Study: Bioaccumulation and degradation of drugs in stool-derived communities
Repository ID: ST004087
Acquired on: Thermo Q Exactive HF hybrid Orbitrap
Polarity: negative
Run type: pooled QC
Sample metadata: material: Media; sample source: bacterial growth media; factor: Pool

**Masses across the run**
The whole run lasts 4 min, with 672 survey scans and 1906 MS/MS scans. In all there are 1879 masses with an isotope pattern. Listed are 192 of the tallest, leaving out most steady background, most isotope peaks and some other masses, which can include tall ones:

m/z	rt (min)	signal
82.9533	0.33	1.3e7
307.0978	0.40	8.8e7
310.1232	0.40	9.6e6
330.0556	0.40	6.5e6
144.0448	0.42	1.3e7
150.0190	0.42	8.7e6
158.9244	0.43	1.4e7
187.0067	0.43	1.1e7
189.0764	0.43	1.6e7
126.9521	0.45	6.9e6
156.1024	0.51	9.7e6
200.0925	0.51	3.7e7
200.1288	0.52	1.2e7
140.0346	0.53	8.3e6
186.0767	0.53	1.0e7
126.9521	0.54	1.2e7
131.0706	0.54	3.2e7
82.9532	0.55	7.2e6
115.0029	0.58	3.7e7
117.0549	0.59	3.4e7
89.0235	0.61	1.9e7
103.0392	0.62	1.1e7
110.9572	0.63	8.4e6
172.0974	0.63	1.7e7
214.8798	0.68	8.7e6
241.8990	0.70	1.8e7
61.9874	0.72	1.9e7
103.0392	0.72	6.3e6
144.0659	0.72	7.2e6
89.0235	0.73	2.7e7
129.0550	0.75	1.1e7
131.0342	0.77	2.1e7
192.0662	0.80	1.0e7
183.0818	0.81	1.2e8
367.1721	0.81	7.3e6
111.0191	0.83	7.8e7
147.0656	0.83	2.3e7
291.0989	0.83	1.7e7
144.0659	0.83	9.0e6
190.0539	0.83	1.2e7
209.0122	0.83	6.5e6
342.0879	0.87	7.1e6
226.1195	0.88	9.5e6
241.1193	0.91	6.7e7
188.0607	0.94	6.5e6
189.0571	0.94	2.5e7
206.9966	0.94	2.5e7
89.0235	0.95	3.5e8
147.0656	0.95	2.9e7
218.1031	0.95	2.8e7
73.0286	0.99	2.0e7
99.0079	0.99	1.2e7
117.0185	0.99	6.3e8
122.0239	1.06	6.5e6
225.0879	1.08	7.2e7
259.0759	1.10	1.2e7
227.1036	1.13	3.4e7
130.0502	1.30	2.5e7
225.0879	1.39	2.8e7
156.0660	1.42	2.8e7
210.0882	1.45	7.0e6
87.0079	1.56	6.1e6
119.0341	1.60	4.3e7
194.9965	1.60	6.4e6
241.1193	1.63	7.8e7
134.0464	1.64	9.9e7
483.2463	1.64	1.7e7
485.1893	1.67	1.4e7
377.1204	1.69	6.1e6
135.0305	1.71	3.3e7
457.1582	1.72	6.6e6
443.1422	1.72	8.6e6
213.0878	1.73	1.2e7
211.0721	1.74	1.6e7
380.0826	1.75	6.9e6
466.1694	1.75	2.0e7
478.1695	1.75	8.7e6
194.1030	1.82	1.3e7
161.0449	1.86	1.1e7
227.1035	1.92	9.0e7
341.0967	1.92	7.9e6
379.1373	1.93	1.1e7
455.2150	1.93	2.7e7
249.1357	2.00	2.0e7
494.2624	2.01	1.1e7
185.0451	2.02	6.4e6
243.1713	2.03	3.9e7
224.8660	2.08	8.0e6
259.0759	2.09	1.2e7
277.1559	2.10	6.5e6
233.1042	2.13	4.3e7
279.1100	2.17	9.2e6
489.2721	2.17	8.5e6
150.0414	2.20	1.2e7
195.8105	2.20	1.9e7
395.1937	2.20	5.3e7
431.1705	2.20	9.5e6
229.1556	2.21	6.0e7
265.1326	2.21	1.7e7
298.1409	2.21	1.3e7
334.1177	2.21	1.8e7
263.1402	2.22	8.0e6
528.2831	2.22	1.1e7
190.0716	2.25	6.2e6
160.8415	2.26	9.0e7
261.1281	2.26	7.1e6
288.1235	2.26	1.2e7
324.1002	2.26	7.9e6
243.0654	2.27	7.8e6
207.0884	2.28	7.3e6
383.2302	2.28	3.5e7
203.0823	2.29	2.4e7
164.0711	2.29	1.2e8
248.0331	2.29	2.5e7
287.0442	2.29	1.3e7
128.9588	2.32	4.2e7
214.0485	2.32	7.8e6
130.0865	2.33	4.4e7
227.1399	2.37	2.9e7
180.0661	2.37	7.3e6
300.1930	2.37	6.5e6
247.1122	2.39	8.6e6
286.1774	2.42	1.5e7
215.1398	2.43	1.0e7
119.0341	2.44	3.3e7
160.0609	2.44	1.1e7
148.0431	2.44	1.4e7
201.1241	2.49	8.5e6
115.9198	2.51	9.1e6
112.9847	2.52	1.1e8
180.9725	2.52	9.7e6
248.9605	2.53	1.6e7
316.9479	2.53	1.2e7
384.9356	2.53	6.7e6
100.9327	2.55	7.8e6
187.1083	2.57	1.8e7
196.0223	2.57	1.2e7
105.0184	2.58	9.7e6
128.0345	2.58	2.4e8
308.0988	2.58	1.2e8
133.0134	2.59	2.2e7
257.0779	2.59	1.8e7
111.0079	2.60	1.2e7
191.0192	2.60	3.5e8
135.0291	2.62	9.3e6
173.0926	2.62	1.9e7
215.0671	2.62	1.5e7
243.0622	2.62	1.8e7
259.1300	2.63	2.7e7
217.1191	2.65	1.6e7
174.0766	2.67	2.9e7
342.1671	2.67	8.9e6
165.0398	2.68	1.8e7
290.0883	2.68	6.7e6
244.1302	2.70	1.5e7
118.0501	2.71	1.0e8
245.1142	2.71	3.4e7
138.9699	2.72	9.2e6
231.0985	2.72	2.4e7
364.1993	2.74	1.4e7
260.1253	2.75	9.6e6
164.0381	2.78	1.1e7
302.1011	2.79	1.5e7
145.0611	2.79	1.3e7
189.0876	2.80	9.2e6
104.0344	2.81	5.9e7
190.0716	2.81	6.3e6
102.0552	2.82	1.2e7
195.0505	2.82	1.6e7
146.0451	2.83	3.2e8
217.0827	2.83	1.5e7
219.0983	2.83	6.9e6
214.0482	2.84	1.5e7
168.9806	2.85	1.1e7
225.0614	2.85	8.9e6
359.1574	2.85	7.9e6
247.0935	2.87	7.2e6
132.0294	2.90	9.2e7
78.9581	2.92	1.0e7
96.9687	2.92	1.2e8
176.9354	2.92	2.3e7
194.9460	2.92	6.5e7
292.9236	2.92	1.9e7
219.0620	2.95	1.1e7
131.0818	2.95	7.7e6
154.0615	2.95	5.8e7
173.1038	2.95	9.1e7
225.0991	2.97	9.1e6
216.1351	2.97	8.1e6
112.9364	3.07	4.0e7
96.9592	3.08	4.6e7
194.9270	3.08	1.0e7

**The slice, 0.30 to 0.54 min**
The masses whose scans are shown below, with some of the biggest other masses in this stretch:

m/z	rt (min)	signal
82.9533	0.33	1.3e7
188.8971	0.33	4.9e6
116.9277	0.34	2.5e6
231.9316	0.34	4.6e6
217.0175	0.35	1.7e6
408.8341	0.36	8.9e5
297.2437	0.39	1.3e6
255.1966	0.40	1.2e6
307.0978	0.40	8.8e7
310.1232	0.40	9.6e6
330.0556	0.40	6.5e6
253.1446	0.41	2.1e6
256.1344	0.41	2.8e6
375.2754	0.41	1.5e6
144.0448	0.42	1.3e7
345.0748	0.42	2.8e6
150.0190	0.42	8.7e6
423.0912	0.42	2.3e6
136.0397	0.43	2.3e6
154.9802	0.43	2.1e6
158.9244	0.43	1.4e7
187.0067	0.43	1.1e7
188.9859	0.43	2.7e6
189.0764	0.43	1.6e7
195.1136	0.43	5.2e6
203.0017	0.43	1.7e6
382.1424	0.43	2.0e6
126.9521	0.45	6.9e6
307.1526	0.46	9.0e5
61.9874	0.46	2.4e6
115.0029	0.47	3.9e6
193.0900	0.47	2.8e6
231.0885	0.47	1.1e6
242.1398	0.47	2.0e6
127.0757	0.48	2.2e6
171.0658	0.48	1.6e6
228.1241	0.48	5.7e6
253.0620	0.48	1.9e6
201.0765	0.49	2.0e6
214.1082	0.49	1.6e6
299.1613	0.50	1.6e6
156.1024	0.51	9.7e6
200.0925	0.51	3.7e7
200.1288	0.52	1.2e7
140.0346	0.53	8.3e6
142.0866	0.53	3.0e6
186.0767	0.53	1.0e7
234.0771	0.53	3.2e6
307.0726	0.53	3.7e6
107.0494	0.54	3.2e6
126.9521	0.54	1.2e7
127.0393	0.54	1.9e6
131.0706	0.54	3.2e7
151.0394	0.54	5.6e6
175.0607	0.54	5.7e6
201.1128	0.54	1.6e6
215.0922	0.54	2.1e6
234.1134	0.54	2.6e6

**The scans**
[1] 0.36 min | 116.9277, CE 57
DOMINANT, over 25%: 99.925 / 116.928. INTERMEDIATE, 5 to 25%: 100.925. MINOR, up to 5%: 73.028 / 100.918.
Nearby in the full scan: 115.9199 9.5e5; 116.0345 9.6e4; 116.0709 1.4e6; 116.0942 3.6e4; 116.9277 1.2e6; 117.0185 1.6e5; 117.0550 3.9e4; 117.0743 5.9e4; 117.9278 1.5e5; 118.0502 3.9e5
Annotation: Reads as inorganic or metal-containing ion. (p = 0.65)

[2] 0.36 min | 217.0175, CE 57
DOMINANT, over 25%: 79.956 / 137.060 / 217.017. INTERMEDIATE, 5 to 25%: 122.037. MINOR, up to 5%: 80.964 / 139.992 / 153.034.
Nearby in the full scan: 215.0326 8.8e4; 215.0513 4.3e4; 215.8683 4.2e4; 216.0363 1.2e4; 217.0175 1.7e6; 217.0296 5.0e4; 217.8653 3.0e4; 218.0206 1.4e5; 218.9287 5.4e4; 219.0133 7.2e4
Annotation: C8H9O5S-; most likely C8H10O5S as [M-H]-. No structure assigned. (p = 0.87). Likely class: Organic sulfuric acids and derivatives.
Peaks:
m/z 122.037 C7H6O2-•
m/z 137.060 C8H9O2- (loss of SO3)
m/z 217.017 C8H9O5S- precursor
Structure candidates for C8H10O5S [M-H]-, most likely first:
2-methoxy-4-methylphenol sulfate, COc1cc(C)ccc1OS(=O)(=O)O, p=0.39
none of these, p=0.61

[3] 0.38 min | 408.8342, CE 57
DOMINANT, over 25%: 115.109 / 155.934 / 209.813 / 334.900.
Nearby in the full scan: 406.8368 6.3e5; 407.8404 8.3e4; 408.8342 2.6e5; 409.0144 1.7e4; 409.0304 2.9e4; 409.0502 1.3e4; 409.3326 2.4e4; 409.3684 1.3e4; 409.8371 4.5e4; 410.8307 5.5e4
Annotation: Reads as inorganic or metal-containing ion. (p = 0.65)

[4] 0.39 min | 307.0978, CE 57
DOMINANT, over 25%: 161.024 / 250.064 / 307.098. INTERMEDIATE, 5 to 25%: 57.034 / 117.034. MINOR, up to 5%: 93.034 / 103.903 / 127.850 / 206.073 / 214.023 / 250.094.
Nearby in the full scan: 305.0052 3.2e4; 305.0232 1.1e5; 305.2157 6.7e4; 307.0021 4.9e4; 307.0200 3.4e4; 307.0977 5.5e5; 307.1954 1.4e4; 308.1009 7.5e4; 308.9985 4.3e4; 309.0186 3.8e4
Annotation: C19H15O4-; most likely C19H16O4 as [M-H]-. No structure assigned. (p = 0.99). Likely class: Coumarins and derivatives.
Peaks:
m/z 57.034 C3H5O-
m/z 117.034 C8H5O-
m/z 161.024 C9H5O3-
m/z 250.064 C16H10O3-•
m/z 307.098 C19H15O4- precursor

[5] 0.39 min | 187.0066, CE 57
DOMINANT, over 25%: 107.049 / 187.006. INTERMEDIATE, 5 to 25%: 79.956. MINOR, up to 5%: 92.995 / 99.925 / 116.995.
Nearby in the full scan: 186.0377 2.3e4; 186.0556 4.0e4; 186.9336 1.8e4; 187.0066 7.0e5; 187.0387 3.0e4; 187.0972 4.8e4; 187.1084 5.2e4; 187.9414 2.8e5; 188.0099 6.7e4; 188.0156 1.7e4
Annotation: C7H7O4S-; most likely C7H8O4S as [M-H]-. No structure assigned. (p = 1.00). Likely class: Organic sulfuric acids and derivatives.
Peaks:
m/z 107.049 C7H7O- (loss of SO3)
m/z 187.006 C7H7O4S- precursor
Structure candidates for C7H8O4S [M-H]-, most likely first:
p-Cresol sulfate, Cc1ccc(OS(=O)(=O)O)cc1, p=0.31
(3-methylphenyl) hydrogen sulfate, Cc1cccc(OS(=O)(=O)O)c1, p=0.10
o-cresol sulfate, Cc1ccccc1OS(=O)(=O)O, p=0.08
none of these, p=0.51

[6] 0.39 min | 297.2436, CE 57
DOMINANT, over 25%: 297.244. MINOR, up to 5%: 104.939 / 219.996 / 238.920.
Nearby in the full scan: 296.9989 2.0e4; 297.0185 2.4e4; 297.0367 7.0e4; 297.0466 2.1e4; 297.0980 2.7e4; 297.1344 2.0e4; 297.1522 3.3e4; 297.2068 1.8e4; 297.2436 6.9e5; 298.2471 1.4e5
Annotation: Best ion formula, uncertain: C18H33O3-.

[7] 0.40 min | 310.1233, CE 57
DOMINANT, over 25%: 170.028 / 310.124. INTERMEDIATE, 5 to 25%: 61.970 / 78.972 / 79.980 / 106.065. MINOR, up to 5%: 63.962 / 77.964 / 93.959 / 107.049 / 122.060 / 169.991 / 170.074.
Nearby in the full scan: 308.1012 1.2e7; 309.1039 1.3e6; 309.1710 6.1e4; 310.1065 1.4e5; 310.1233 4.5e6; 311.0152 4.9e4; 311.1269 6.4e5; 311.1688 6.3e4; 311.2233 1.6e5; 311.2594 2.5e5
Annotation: [M-H]-, C14H21N3O3S, Cc1ccc(S(=O)(=O)NC(=O)NN2CCCCCC2)cc1, tolazamide [level 2]. Class: Benzene and substituted derivatives.
Peaks:
m/z 106.065 C7H8N-
m/z 107.049 C7H7O-
m/z 122.060 C7H8NO-
m/z 170.028 C7H8NO2S- (piece *NS(=O)(=O)c1ccc(C)cc1)
m/z 310.124 C14H20N3O3S- precursor

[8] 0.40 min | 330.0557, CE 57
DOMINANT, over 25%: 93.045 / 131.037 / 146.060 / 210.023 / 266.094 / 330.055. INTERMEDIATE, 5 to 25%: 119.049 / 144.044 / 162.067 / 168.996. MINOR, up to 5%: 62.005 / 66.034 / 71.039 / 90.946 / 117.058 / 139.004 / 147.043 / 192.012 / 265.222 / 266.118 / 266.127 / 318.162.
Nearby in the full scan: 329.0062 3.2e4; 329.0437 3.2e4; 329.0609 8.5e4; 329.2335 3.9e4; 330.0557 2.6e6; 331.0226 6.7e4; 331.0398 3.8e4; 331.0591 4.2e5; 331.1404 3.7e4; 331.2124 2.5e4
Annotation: Piroxicam, C15H13N3O4S, [M-H]-, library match (level 2). SMILES CN1C(C(=O)Nc2ccccn2)=C(O)c2ccccc2S1(=O)=O The spectrum does not separate it from CN1C(C(=O)Nc2ccccn2)C(=O)c2ccccc2S1(=O)=O. (Organoheterocyclic compounds > Benzothiazines).
Peaks:
m/z 66.034 C4H4N-
m/z 93.045 C5H5N2-
m/z 119.049 C8H7O-
m/z 131.037 C8H5NO-•
m/z 144.044 C9H6NO-
m/z 146.060 C9H8NO-
m/z 147.043 C9H7O2-
m/z 168.996 C7H5O3S-
m/z 192.012 C9H6NO2S-
m/z 210.023 C9H8NO3S-
m/z 266.094 C15H12N3O2- (loss of O2S)
m/z 330.055 C15H12N3O4S- precursor

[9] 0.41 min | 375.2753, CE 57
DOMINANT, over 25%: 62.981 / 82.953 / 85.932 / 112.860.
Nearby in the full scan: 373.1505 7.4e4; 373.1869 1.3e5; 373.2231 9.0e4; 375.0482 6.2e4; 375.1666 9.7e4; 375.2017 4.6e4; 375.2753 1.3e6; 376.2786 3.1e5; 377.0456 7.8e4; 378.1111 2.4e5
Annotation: Best ion formula, uncertain: C20H39O6-. Some main peaks are unassigned, so the spectrum may be mixed.

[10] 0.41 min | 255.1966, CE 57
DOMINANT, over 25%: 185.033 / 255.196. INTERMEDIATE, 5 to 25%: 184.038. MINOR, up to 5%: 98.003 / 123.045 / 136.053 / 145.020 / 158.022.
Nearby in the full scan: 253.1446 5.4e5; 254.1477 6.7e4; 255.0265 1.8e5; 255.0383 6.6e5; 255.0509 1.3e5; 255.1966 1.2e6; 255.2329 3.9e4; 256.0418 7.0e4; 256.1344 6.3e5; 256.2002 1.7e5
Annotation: Best ion formula, uncertain: C15H27O3-. A better scan would help confirm this.

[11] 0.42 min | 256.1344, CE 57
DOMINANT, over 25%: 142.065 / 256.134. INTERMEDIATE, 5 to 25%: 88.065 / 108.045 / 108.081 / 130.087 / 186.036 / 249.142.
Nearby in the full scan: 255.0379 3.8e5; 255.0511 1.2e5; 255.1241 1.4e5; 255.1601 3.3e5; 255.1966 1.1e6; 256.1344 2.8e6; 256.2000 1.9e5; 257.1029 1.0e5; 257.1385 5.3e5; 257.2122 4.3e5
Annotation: Best ion formula, uncertain: C16H18NO2-. (p = 0.73).
Peaks:
m/z 108.045 C6H6NO-
m/z 108.081 C7H10N-
m/z 130.087 C6H12NO2-
m/z 142.065 C10H8N-
m/z 256.134 C16H18NO2- precursor

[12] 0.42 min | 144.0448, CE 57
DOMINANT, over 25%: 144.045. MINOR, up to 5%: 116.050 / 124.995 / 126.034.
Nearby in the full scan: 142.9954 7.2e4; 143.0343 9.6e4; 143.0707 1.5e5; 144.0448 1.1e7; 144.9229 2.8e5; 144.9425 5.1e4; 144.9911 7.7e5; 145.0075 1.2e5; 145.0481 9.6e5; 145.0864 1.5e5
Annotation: C9H6NO-; most likely C9H7NO as [M-H]-. No structure assigned. (p = 0.98).
Peaks:
m/z 116.050 C8H6N- (loss of CO)
m/z 144.045 C9H6NO- precursor
Structure candidates for C9H7NO [M-H]-, most likely first:
Indole-3-carboxaldehyde, O=Cc1c[nH]c2ccccc12, p=0.36
Benzoylacetonitrile, N#CCC(=O)c1ccccc1, p=0.04
none of these, p=0.60

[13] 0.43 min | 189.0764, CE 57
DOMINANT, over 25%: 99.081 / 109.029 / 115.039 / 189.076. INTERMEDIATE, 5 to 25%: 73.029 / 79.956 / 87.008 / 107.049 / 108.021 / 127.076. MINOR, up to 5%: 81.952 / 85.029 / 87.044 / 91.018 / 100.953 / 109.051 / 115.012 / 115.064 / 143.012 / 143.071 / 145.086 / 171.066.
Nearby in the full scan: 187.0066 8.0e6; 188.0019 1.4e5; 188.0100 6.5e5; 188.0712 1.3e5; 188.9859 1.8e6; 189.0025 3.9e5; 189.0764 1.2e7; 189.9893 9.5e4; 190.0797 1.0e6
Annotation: Composition C8H13O5-; not identified further. (p = 1.00).
Peaks:
m/z 73.029 C3H5O2-
m/z 87.008 C3H3O3-
m/z 99.081 C6H11O- (loss of C2H2O4)
m/z 107.049 C7H7O-
m/z 109.029 C6H5O2-
m/z 115.039 C5H7O3- (loss of C3H6O2)
m/z 127.076 C7H11O2- (loss of CH2O3)
m/z 189.076 C8H13O5- precursor

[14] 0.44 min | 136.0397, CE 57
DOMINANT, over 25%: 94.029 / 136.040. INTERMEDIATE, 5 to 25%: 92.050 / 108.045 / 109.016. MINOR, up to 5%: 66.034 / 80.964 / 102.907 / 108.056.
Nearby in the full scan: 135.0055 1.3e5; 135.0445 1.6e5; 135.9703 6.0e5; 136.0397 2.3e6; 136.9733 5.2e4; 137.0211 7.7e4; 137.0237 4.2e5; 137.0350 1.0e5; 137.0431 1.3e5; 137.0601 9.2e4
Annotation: C7H6NO2-; most likely C7H7NO2 as [M-H]-. No structure assigned. (p = 0.82).
Peaks:
m/z 66.034 C4H4N- (loss of C3H2O2)
m/z 92.050 C6H6N- (loss of CO2)
m/z 94.029 C5H4NO- (loss of C2H2O)
m/z 108.045 C6H6NO- (loss of CO)
m/z 109.016 C5H3NO2-•
m/z 136.040 C7H6NO2- precursor

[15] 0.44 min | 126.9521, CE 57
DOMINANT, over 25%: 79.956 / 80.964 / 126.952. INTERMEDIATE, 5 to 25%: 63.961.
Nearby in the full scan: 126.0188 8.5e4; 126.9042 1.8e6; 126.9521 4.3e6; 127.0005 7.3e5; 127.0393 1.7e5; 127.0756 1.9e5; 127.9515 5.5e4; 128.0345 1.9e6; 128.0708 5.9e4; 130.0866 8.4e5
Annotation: CH3O3S2-; most likely CH4O3S2 as [M-H]-. No structure assigned. (p = 0.99).
Peaks:
m/z 80.964 HO3S- (loss of CH2S)
m/z 126.952 CH3O3S2- precursor
Structure candidates for CH4O3S2 [M-H]-, most likely first:
sulfanylmethanesulfonic acid, O=S(=O)(O)CS, p=0.38
sulfosulfanylmethane, CSS(=O)(=O)O, p=0.37
none of these, p=0.25

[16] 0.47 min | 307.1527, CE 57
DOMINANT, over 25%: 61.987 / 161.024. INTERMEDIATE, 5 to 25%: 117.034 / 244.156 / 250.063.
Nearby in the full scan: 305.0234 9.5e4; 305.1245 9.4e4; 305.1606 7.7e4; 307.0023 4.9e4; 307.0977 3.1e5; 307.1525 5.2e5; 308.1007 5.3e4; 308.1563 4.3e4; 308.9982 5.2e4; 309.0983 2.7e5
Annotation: Not annotated.

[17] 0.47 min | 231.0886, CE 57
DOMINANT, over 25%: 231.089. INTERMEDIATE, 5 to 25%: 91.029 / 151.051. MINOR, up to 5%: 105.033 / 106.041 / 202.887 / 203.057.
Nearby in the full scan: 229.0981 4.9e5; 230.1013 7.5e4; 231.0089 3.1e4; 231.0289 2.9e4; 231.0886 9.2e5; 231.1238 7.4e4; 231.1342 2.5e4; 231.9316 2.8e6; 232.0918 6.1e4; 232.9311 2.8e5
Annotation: Best ion formula, uncertain: C11H11N4O2-. (p = 0.83).
Peaks:
m/z 91.029 C5H3N2-
m/z 105.033 C5H3N3-•
m/z 106.041 C5H4N3-
m/z 151.051 C7H7N2O2- (loss of C4H4N2)
m/z 203.057 C9H7N4O2- (loss of C2H4)
m/z 231.089 C11H11N4O2- precursor

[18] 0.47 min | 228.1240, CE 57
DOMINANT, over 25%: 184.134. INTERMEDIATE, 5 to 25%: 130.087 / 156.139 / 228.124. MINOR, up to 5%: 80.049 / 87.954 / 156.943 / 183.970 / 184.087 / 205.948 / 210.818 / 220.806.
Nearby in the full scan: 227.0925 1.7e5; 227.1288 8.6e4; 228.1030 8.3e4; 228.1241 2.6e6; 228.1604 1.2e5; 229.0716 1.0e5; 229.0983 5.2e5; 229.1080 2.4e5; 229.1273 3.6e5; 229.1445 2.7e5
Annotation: C11H18NO4-; most likely C11H19NO4 as [M-H]-. No structure assigned. (p = 0.99). Likely class: Carboxylic acids and derivatives.
Peaks:
m/z 130.087 C6H12NO2- (loss of C5H6O2)
m/z 156.139 C9H18NO- (loss of C2O3)
m/z 184.134 C10H18NO2- (loss of CO2)
m/z 228.124 C11H18NO4- precursor

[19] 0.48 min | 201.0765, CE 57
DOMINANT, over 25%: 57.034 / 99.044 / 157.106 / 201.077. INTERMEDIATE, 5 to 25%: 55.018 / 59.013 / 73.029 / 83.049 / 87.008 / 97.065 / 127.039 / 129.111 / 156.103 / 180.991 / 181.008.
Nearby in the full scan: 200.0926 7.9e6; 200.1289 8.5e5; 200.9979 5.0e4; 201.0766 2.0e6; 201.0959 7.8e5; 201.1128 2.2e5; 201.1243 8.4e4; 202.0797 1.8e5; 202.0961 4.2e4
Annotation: Best ion formula, uncertain: C9H13O5-. (p = 0.83).
Peaks:
m/z 55.018 C3H3O-
m/z 57.034 C3H5O-
m/z 59.013 C2H3O2-
m/z 73.029 C3H5O2-
m/z 83.049 C5H7O-
m/z 87.008 C3H3O3-
m/z 97.065 C6H9O-
m/z 99.044 C5H7O2-
m/z 127.039 C6H7O3- (loss of C3H6O2)
m/z 201.077 C9H13O5- precursor

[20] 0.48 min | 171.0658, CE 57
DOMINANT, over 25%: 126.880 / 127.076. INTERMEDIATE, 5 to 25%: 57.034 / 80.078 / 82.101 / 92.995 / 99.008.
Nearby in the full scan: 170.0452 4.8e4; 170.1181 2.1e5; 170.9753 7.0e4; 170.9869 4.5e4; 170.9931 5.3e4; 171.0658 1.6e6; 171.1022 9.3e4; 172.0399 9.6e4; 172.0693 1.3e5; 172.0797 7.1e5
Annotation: Best ion formula, uncertain: C8H11O4-. (p = 0.83).
Peaks:
m/z 57.034 C3H5O-
m/z 99.008 C4H3O3- (loss of C4H8O)
m/z 127.076 C7H11O2- (loss of CO2)

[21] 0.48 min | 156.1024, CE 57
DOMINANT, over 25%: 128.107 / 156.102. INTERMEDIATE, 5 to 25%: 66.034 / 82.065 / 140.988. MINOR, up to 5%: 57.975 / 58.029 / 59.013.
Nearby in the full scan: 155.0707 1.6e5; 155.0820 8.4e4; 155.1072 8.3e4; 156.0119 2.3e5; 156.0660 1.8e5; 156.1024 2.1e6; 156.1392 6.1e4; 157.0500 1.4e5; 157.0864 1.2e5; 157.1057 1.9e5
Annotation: Composition C8H14NO2-; not identified further. (p = 0.99).
Peaks:
m/z 58.029 C2H4NO- (loss of C6H10O)
m/z 59.013 C2H3O2- (loss of C6H11N)
m/z 66.034 C4H4N- (loss of C4H10O2)
m/z 82.065 C5H8N- (loss of C3H6O2)
m/z 128.107 C7H14NO- (loss of CO)
m/z 156.102 C8H14NO2- precursor

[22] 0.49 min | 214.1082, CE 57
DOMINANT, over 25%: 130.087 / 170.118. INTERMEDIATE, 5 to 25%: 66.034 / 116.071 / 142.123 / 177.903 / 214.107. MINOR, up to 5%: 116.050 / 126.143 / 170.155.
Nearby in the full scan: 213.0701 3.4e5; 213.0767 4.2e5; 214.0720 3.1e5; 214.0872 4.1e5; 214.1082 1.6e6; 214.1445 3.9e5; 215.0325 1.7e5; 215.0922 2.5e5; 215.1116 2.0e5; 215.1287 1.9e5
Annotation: C10H16NO4-; most likely C10H17NO4 as [M-H]-. No structure assigned. (p = 0.96).
Peaks:
m/z 66.034 C4H4N-
m/z 116.050 C8H6N-
m/z 116.071 C5H10NO2- (loss of C5H6O2)
m/z 130.087 C6H12NO2- (loss of C4H4O2)
m/z 142.123 C8H16NO- (loss of C2O3)
m/z 170.118 C9H16NO2- (loss of CO2)
m/z 214.107 C10H16NO4- precursor
Structure candidates for C10H17NO4 [M-H]-, most likely first:
4-methyl-2-(2-oxobutanoylamino)pentanoic acid, CCC(=O)C(=O)NC(CC(C)C)C(=O)O, p=0.24
Dihydrokainic acid, CC(C)C1CNC(C(=O)O)C1CC(=O)O, p=0.04
4-methyl-2-(4-oxobutanoylamino)pentanoic acid, CC(C)CC(NC(=O)CCC=O)C(=O)O, p=0.04
CCC(=O)C(=O)NC(C(=O)O)C(C)CC (in silico), p=0.03
none of these, p=0.65

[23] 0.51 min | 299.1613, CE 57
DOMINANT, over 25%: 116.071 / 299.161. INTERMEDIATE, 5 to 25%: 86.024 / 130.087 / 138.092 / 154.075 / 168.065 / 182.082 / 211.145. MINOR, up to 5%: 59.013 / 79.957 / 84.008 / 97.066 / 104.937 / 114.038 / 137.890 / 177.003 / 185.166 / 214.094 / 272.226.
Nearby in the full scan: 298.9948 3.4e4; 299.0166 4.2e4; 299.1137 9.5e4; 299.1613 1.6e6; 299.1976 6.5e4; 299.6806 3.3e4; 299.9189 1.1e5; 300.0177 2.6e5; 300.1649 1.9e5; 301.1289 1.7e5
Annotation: C14H23N2O5-; most likely C14H24N2O5 as [M-H]-. No structure assigned. (p = 0.95). Likely class: Carboxylic acids and derivatives.
Peaks:
m/z 59.013 C2H3O2-
m/z 84.008 C3H2NO2-
m/z 86.024 C3H4NO2-
m/z 97.066 C6H9O-
m/z 116.071 C5H10NO2-
m/z 130.087 C6H12NO2-
m/z 138.092 C8H12NO-
m/z 154.075 C7H10N2O2-•
m/z 168.065 C8H10NO3-
m/z 182.082 C9H12NO3-
m/z 185.166 C10H21N2O-
m/z 214.094 C9H14N2O4-•
m/z 299.161 C14H23N2O5- precursor

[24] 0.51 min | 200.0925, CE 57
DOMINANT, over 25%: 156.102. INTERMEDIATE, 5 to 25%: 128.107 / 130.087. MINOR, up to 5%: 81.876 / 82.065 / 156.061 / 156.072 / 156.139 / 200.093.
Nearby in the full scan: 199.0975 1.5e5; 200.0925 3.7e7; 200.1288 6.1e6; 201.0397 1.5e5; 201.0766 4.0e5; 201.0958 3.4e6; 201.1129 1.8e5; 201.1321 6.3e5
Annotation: C9H14NO4-; most likely C9H15NO4 as [M-H]-. No structure assigned. (p = 0.99).
Peaks:
m/z 128.107 C7H14NO- (loss of C2O3)
m/z 130.087 C6H12NO2- (loss of C3H2O2)
m/z 156.102 C8H14NO2- (loss of CO2)
m/z 200.093 C9H14NO4- precursor
Structure candidates for C9H15NO4 [M-H]-, most likely first:
4-methyl-2-(2-oxopropanoylamino)pentanoic acid, CC(=O)C(=O)NC(CC(C)C)C(=O)O, p=0.10
none of these, p=0.90

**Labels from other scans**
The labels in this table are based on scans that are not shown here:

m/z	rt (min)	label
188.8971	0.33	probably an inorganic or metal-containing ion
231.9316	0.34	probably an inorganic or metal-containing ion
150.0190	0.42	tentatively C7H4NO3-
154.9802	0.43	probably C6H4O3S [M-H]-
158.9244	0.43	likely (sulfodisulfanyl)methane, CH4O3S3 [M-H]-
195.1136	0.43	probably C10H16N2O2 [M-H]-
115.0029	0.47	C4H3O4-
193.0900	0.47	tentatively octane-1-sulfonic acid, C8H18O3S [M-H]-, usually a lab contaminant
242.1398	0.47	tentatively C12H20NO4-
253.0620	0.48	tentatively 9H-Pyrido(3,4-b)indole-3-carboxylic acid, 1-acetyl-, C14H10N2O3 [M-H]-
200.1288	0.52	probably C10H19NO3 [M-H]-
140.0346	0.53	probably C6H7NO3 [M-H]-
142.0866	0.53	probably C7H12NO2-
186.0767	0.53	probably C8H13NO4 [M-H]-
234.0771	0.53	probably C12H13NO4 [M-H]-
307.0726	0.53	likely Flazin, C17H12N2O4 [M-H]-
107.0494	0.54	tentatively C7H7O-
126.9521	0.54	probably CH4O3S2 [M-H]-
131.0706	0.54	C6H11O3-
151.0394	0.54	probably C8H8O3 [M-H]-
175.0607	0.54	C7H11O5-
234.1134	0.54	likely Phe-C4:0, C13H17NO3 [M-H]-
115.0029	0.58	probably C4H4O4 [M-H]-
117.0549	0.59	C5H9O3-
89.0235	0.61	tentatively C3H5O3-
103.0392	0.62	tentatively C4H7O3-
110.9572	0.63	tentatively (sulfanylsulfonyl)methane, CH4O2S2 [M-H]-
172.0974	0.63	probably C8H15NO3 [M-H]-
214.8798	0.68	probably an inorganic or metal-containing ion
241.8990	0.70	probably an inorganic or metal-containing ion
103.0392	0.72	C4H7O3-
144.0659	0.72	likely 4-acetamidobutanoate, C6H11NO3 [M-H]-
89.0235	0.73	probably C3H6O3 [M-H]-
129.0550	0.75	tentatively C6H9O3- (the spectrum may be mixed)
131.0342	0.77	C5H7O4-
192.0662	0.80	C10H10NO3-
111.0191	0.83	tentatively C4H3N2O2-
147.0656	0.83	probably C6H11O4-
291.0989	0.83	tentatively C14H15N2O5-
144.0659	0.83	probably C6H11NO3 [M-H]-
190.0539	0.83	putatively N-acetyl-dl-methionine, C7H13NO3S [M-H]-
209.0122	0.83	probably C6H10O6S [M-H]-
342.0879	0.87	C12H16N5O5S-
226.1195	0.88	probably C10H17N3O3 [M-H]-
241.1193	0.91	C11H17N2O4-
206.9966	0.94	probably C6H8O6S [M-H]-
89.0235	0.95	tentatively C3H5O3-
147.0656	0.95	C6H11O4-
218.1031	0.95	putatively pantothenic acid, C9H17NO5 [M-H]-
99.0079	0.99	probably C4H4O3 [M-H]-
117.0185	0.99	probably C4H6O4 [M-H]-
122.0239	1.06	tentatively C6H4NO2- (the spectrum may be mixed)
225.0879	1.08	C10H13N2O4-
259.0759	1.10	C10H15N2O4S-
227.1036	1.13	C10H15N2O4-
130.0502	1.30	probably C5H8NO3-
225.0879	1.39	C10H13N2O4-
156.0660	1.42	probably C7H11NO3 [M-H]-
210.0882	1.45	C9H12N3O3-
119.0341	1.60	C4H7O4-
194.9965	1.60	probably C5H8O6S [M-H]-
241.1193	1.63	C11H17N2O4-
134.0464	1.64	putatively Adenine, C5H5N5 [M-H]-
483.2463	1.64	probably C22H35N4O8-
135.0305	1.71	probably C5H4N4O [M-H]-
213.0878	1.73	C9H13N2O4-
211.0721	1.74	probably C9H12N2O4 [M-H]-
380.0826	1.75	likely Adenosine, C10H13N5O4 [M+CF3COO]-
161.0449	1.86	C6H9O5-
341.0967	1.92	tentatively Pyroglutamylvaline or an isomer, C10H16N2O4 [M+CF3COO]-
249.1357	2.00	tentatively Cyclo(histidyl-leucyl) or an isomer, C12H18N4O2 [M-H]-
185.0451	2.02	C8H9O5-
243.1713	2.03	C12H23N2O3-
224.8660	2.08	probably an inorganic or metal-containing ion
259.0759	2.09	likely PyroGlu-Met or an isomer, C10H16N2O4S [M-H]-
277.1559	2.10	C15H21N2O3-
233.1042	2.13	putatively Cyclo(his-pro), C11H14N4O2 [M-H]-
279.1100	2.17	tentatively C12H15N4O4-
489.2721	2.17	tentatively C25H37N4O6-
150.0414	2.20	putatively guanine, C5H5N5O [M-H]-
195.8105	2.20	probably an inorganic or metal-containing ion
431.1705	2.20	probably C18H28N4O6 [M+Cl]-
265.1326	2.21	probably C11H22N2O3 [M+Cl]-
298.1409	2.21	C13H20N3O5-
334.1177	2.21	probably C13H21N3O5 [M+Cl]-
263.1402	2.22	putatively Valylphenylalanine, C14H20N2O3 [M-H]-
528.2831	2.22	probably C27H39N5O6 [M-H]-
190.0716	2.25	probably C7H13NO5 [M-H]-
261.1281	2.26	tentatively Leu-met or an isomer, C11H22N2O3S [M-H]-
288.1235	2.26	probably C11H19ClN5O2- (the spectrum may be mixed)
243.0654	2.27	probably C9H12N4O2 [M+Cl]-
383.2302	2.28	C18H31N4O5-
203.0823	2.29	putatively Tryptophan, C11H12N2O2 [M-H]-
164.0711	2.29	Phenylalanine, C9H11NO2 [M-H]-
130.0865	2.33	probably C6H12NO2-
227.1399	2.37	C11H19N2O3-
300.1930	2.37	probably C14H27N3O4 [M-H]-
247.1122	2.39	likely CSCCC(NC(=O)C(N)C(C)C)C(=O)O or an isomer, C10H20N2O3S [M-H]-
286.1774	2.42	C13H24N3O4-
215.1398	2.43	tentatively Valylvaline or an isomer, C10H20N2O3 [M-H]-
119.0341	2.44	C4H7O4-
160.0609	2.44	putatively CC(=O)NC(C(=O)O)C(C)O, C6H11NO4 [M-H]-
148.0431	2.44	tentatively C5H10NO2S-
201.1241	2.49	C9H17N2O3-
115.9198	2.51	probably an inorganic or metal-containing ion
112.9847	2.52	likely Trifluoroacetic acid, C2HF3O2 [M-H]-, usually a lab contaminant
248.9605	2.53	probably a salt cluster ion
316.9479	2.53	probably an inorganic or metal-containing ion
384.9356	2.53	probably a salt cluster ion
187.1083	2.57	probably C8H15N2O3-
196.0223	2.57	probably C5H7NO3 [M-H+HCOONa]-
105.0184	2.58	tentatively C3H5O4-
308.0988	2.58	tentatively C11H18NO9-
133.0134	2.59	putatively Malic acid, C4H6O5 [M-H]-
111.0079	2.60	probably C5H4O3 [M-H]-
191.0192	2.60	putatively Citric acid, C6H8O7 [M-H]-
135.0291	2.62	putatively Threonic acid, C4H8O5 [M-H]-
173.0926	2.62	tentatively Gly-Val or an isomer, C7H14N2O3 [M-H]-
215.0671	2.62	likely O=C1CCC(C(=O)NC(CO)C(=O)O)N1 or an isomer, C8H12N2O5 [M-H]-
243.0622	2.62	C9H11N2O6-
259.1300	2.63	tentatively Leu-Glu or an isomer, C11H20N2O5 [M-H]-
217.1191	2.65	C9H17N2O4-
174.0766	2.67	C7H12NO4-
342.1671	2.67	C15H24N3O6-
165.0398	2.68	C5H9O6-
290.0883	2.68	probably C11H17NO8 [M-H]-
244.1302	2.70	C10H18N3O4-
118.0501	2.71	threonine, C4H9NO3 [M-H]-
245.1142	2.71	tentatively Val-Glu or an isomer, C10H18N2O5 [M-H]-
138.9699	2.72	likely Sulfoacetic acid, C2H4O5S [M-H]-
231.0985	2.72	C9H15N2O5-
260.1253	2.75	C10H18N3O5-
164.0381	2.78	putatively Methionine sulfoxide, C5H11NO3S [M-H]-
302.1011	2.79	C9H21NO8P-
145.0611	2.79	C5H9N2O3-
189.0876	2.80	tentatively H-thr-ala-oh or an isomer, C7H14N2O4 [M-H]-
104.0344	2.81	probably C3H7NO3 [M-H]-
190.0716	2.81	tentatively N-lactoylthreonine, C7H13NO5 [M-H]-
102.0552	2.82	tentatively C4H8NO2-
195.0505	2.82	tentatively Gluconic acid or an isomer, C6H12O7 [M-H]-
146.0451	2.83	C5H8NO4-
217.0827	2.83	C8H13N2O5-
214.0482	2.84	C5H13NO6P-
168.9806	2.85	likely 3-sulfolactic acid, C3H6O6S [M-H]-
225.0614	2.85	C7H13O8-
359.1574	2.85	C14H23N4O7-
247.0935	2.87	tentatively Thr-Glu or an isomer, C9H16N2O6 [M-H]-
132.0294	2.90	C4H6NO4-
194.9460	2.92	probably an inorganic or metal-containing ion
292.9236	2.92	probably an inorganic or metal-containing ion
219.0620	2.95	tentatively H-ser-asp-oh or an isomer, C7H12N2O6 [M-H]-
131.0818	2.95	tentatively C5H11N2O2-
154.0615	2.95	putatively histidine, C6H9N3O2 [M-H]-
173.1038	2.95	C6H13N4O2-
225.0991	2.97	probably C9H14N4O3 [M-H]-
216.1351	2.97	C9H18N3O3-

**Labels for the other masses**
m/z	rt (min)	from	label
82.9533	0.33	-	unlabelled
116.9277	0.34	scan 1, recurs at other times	probably an inorganic or metal-containing ion (perhaps background, or a peak's tail)
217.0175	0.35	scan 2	probably C8H10O5S [M-H]-
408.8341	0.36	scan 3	probably an inorganic or metal-containing ion
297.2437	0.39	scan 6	tentatively C18H33O3-
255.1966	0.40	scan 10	tentatively C15H27O3-
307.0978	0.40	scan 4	probably C19H16O4 [M-H]-
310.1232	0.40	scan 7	putatively tolazamide, C14H21N3O3S [M-H]-
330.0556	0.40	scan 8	putatively Piroxicam or an isomer, C15H13N3O4S [M-H]-
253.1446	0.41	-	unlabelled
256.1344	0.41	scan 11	tentatively C16H18NO2-
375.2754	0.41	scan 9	tentatively C20H39O6- (the spectrum may be mixed)
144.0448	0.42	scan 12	probably C9H7NO [M-H]-
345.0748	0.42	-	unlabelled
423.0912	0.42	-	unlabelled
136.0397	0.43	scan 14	probably C7H7NO2 [M-H]-
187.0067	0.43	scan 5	probably C7H8O4S [M-H]-
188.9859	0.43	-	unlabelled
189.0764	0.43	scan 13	C8H13O5-
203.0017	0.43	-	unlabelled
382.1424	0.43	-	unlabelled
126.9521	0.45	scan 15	probably CH4O3S2 [M-H]-
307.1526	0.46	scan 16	unlabelled
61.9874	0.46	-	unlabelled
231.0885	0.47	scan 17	tentatively C11H11N4O2-
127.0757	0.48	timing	probably an in-source fragment of the molecule that gives 171.0658 (tentatively C8H11O4-)
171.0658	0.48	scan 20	tentatively C8H11O4-
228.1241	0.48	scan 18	probably C11H19NO4 [M-H]-
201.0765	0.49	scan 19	tentatively C9H13O5-
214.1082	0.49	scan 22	probably C10H17NO4 [M-H]-
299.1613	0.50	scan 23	probably C14H24N2O5 [M-H]-
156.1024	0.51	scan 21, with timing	C8H14NO2-, probably an in-source fragment of the molecule that gives 200.0925 (C9H15NO4)
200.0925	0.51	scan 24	probably C9H15NO4 [M-H]-
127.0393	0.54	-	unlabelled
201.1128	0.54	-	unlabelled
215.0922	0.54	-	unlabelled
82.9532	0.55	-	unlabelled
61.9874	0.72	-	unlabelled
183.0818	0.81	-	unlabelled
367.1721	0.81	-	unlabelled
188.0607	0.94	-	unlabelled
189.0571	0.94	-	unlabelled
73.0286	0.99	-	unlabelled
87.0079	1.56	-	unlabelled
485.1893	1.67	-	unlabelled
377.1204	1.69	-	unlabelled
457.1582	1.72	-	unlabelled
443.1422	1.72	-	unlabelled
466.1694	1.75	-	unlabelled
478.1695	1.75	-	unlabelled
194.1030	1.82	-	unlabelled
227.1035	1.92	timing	probably [M-H]- of the molecule that gives 341.0967 (tentatively Pyroglutamylvaline or an isomer)
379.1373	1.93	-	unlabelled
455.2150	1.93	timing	probably [2M-H]- of the molecule that gives 341.0967 (tentatively Pyroglutamylvaline or an isomer)
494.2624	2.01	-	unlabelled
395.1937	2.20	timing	probably [M-H]- of the molecule that gives 431.1705 (C18H28N4O6)
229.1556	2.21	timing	probably [M-H]- of the molecule that gives 265.1326 (C11H22N2O3)
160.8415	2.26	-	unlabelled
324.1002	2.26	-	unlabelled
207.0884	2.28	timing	probably [M-H]- of the molecule that gives 243.0654 (C9H12N4O2)
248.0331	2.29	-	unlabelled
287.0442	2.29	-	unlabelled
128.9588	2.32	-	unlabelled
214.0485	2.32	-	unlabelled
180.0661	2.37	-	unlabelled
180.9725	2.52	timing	probably [M-H+HCOONa]- of the molecule that gives 112.9847 (likely Trifluoroacetic acid), usually a lab contaminant
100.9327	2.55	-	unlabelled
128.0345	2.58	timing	probably [M-H]- of the molecule that gives 196.0223 (C5H7NO3)
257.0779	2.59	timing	probably [2M-H]- of the molecule that gives 196.0223 (C5H7NO3)
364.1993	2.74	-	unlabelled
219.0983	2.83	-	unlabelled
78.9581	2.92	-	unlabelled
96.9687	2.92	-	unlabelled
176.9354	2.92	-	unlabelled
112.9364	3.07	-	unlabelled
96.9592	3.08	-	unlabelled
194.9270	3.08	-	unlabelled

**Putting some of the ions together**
- At 0.51 min, 2 masses probably come from one molecule, C9H15NO4: 200.0925 [M-H]- and 156.1024 fragment.
- At 1.92 min, 3 masses probably come from one molecule, tentatively Pyroglutamylvaline or an isomer (C10H16N2O4): 341.0967 [M+CF3COO]-, 227.1035 [M-H]- and 455.2150 [2M-H]-.
- At 2.20 min, 2 masses probably come from one molecule, C18H28N4O6: 431.1705 [M+Cl]- and 395.1937 [M-H]-.
- At 2.21 min, 2 masses probably come from one molecule, C11H22N2O3: 265.1326 [M+Cl]- and 229.1556 [M-H]-.
- At 2.27 min, 2 masses probably come from one molecule, C9H12N4O2: 243.0654 [M+Cl]- and 207.0884 [M-H]-.
- At 2.52 min, 2 masses probably come from one molecule, likely Trifluoroacetic acid (C2HF3O2), usually a lab contaminant: 112.9847 [M-H]- and 180.9725 [M-H+HCOONa]-.
- At 2.57 min, 3 masses probably come from one molecule, C5H7NO3: 196.0223 [M-H+HCOONa]-, 128.0345 [M-H]- and 257.0779 [2M-H]-.